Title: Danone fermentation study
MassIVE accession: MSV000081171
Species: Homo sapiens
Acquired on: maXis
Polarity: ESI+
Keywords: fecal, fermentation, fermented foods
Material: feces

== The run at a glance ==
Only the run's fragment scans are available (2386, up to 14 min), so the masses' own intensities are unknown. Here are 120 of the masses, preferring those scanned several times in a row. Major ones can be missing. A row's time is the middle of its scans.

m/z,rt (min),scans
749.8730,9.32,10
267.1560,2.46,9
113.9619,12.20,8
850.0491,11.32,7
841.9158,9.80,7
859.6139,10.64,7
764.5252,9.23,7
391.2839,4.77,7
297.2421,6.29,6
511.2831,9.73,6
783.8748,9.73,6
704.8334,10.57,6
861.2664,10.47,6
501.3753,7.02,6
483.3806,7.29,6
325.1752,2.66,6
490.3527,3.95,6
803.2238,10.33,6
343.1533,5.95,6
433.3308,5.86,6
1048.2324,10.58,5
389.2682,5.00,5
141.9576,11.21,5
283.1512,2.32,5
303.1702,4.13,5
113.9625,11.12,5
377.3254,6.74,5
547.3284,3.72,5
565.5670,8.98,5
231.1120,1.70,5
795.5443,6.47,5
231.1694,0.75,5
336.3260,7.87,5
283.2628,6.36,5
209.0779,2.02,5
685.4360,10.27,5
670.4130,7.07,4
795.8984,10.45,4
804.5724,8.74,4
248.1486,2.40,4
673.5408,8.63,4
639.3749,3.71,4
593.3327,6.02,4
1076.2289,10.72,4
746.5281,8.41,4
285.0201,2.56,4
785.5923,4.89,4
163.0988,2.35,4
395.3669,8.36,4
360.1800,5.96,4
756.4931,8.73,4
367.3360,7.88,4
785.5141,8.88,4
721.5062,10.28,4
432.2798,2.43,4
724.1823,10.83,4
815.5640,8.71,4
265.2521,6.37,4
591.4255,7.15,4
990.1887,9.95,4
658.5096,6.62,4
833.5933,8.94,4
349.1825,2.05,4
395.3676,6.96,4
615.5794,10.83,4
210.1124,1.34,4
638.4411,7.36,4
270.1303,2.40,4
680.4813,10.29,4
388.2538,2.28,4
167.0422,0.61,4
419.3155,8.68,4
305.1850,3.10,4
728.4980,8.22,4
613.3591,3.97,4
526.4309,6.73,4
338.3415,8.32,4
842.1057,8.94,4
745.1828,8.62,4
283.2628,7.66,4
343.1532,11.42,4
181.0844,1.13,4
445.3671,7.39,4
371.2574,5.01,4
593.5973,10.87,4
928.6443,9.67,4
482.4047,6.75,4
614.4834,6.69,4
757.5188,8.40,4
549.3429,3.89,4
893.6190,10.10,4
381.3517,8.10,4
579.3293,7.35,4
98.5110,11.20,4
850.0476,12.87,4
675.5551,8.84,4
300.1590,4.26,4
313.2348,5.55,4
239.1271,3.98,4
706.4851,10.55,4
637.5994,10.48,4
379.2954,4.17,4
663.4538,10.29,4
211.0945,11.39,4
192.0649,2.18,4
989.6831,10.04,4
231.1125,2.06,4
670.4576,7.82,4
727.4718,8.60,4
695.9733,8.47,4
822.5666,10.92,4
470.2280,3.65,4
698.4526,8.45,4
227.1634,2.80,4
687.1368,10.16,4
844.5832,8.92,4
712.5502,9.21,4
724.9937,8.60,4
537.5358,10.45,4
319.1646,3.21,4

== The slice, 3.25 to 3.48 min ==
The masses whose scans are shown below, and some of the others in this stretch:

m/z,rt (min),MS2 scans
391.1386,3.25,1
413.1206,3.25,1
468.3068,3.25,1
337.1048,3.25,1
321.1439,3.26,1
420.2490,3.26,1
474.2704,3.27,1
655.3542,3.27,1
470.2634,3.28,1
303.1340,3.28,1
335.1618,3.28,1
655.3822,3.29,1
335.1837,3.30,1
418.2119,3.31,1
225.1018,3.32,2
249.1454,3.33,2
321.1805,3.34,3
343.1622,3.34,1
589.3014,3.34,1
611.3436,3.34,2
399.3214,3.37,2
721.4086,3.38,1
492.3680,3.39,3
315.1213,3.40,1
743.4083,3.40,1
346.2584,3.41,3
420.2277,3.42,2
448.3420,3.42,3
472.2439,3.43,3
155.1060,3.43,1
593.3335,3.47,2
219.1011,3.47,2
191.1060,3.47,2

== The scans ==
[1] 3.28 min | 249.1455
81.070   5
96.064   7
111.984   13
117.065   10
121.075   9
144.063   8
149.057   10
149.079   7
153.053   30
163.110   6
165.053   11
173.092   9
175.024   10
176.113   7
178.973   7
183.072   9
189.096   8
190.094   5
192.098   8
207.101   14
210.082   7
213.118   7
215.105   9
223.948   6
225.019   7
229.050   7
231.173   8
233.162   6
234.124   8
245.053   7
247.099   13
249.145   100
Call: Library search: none. No confident formula.

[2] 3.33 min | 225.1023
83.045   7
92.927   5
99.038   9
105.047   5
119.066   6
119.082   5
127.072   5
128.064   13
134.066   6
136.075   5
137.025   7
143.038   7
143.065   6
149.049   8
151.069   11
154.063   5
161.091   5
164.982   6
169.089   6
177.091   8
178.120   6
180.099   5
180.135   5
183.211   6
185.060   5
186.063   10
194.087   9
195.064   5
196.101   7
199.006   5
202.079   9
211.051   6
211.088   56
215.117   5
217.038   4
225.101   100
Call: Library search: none. No confident formula. Low-mass fragments fit 161.091 C6H13N2O3+.

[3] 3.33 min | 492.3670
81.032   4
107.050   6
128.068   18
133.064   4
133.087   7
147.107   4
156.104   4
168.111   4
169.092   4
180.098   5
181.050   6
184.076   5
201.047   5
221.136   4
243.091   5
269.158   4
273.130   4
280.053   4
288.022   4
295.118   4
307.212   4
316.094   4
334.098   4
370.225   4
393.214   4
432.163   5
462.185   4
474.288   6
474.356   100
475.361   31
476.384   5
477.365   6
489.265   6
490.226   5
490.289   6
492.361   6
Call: Tentative composition C29H50NO5+. (p = 0.59).
Peaks: 181.050: C9H9O4+ | 474.356: C29H48NO4+ (loss of H2O) | 492.361: C29H50NO5+ (precursor)

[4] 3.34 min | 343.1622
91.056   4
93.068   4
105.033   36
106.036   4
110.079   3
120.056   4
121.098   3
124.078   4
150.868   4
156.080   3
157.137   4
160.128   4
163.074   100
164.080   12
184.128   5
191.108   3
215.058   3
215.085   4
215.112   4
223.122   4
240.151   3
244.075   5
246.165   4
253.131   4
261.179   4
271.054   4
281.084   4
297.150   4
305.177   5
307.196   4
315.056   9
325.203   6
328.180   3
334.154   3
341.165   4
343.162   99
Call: Tentative composition C17H24N2NaO4+. A better scan would help confirm this. (p = 0.81).
Peaks: 105.033: C7H5O+ | 163.074: C10H11O2+ (loss of C7H13N2NaO2) | 343.162: C17H24N2NaO4+ (precursor)

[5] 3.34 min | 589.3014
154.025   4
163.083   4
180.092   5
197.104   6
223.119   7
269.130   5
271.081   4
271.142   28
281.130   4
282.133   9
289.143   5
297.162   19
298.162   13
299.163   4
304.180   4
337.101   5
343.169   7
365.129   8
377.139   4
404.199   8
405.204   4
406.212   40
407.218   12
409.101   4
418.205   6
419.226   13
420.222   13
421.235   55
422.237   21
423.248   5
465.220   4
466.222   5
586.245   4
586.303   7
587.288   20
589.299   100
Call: Likely formula C33H40N4O6 ([M+H]+, ion C33H41N4O6+). (p = 0.86). Likely class: Tetrapyrroles and derivatives. A better scan would help confirm this.
Peaks: 163.083: C4H11N4O3+ | 197.104: C10H15NO3+• | 269.130: C21H17+ | 271.081: C13H11N4O3+ | 271.142: C16H19N2O2+ | 281.130: C22H17+ | 289.143: C18H17N4+ | 297.162: C23H21+ | 304.180: C20H22N3+ | 405.204: C26H29O4+ (loss of C7H12N4O2) | 419.226: C21H31N4O5+ (loss of C12H10O) | 420.222: C22H32N2O6+• | 423.248: C22H35N2O6+ (loss of C11H6N2) | 466.222: C27H32NO6+ (loss of C6H9N3) | 589.299: C33H41N4O6+ (precursor)
Structure candidates for C33H40N4O6 [M+H]+, most likely first: C=CC1=C(C)C(CC2=NC(=Cc3[nH]c(CC4NC(=O)C(C)=C4CC)c(C)c3CCC(=O)O)C(CCC(=O)O)=C2C)NC1=O, p=0.47 | none of these, p=0.53

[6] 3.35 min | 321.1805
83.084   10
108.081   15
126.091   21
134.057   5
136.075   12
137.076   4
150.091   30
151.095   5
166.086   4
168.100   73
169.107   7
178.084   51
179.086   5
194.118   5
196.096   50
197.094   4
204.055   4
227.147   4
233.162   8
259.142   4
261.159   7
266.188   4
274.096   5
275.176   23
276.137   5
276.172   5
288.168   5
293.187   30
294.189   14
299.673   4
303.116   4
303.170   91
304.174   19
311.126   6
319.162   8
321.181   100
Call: Likely formula C17H24N2O4 ([M+H]+, ion C17H25N2O4+). A better scan would help confirm this. (p = 0.76).
Peaks: 83.084: C6H11+ | 108.081: C7H10N+ | 126.091: C7H12NO+ (loss of C10H13NO3) | 136.075: C8H10NO+ (loss of C9H15NO3) | 150.091: C9H12NO+ (loss of C8H13NO3) | 166.086: C9H12NO2+ (loss of C8H13NO2) | 196.096: C10H14NO3+ (loss of C7H11NO) | 197.094: C14H13O+ | 261.159: C15H21N2O2+ (loss of C2H4O2) | 303.170: C17H23N2O3+ (loss of H2O) | 321.181: C17H25N2O4+ (precursor)

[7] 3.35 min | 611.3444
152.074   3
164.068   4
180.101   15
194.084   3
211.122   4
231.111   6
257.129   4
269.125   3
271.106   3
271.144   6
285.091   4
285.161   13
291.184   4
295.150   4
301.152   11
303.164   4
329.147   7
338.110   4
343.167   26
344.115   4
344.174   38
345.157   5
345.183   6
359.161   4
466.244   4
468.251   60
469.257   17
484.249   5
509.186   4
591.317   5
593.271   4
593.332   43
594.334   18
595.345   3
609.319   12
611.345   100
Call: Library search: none. Candidate ion formulas, none certain: C36H48N2NaO5+, score 0.17. Neutral losses: H2O to 593.332.

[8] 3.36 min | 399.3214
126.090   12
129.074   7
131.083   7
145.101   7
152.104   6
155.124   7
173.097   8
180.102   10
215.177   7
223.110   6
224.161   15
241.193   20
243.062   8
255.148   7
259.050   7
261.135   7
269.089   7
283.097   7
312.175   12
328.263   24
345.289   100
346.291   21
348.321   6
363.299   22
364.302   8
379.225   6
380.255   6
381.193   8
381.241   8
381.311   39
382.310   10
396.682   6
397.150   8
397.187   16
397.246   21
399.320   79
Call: Tentative composition C22H43N2O4+. (p = 0.64).
Peaks: 126.090: C7H12NO+ | 145.101: C11H13+ | 328.263: C22H34NO+ | 345.289: C22H37N2O+ (loss of 3 H2O) | 363.299: C22H39N2O2+ (loss of 2 H2O) | 399.320: C22H43N2O4+ (precursor)

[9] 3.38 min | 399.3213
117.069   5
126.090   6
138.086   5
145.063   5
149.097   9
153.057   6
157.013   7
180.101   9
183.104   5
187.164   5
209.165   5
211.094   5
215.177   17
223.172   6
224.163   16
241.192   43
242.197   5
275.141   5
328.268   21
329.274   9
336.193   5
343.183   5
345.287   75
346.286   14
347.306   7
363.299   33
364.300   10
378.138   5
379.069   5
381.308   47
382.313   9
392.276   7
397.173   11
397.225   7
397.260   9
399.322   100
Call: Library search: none. No confident formula. Neutral losses: H2O to 381.308, 2 H2O to 363.299, 3 H2O to 345.287. Low-mass fragments fit 117.069 C9H9+.

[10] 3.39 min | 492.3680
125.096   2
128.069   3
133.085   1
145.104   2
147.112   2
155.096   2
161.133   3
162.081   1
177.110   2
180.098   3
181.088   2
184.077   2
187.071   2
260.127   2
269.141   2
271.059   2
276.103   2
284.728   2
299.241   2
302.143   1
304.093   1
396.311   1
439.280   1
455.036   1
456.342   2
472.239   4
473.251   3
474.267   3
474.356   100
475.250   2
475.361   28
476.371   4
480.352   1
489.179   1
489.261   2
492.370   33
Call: Likely formula C29H49NO5 ([M+H]+, ion C29H50NO5+). (p = 0.87). Likely class: Steroids and steroid derivatives.
Peaks: 474.356: C29H48NO4+ (loss of H2O) | 492.370: C29H50NO5+ (precursor)

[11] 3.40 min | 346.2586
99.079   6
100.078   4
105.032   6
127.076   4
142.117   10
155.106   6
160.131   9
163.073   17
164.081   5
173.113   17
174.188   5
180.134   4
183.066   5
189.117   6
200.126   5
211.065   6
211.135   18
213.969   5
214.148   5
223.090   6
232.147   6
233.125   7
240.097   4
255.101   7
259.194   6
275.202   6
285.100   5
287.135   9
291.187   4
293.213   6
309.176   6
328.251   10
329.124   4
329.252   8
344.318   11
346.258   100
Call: Tentative composition C18H36NO5+. A better scan would help confirm this.

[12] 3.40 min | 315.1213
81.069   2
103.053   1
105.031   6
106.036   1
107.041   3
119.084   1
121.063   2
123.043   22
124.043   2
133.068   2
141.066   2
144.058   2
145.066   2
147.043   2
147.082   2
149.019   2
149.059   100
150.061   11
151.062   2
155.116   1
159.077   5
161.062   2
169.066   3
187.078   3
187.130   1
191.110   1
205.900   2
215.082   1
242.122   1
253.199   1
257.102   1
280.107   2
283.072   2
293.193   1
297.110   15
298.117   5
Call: Likely formula C18H18O5 ([M+H]+, ion C18H19O5+). (p = 0.76).
Peaks: 123.043: C7H7O2+ (loss of C11H12O3) | 149.059: C9H9O2+ (loss of C9H10O3) | 297.110: C18H17O4+ (loss of H2O)

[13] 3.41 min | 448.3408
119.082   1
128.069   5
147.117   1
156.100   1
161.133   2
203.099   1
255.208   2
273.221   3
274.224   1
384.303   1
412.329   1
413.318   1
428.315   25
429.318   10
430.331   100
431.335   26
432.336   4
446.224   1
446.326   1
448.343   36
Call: The ion is C27H46NO4+.

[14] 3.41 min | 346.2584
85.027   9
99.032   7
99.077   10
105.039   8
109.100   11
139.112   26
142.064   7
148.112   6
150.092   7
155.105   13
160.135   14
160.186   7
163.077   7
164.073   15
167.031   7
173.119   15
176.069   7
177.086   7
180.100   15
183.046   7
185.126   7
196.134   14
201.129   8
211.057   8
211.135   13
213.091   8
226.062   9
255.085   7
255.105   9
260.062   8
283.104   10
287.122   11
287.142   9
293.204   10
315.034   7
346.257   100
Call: Tentative composition C18H36NO5+. A better scan would help confirm this.

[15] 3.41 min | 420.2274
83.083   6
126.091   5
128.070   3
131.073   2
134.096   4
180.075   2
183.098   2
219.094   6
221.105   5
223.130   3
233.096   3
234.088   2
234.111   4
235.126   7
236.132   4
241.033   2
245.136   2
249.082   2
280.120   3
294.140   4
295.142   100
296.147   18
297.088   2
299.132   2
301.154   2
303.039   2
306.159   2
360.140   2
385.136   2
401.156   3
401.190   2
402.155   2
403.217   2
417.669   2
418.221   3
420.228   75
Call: Tentative composition C25H30N3O3+. (p = 0.66).
Peaks: 126.091: C7H12NO+ | 221.105: C15H13N2+ (loss of C10H17NO3) | 295.142: C18H19N2O2+ (loss of C7H11NO) | 420.228: C25H30N3O3+ (precursor)

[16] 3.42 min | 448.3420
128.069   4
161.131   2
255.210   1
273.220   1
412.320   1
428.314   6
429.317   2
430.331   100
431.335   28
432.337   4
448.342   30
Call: The ion is C27H46NO4+.

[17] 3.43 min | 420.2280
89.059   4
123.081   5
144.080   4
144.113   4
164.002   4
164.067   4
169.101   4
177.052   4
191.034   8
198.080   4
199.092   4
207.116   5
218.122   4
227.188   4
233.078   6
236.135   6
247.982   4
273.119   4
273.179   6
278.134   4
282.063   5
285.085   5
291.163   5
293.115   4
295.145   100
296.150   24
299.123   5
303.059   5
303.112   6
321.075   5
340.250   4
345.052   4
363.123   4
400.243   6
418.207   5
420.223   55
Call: Likely formula C25H29N3O3 ([M+H]+, ion C25H30N3O3+).

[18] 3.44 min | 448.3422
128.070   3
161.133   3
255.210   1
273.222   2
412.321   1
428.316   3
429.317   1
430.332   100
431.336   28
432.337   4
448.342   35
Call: The ion is C27H46NO4+. A better scan would help confirm this.

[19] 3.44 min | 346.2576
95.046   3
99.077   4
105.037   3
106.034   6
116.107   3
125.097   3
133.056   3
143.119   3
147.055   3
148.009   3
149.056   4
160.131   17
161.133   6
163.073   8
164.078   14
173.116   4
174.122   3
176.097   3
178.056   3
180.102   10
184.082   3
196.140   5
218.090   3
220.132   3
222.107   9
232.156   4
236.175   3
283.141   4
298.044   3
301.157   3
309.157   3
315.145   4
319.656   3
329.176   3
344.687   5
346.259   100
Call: Tentative composition C18H36NO5+. A better scan would help confirm this.

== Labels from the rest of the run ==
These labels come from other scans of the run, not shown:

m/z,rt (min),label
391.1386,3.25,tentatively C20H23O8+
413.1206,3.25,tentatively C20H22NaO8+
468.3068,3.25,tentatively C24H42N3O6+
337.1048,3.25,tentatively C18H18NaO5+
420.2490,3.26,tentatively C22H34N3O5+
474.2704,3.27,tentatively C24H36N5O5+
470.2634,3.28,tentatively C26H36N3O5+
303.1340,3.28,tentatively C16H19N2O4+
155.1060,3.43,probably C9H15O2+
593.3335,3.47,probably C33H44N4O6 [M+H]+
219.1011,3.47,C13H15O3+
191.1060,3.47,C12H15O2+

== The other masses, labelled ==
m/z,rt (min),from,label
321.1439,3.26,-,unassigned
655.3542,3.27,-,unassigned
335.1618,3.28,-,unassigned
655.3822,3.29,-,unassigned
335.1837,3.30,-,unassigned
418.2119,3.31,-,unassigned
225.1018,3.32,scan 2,unassigned
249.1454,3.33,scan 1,unassigned
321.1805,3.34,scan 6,probably C17H24N2O4 [M+H]+
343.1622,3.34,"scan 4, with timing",probably [M+Na]+ of the molecule that gives 321.1805 (C17H24N2O4)
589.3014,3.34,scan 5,probably C33H40N4O6 [M+H]+
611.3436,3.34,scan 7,unassigned
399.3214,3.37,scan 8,tentatively C22H43N2O4+
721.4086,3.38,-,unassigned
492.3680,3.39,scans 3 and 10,probably C29H49NO5 [M+H]+
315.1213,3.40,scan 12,probably C18H18O5 [M+H]+
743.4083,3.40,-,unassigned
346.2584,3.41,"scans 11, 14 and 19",tentatively C18H36NO5+
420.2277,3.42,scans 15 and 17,probably C25H29N3O3 [M+H]+
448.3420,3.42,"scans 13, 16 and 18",probably C27H46NO4+
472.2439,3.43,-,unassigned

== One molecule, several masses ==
- At 3.34 min, 2 masses probably come from one molecule, C17H24N2O4: 321.1805 [M+H]+ and 343.1622 [M+Na]+.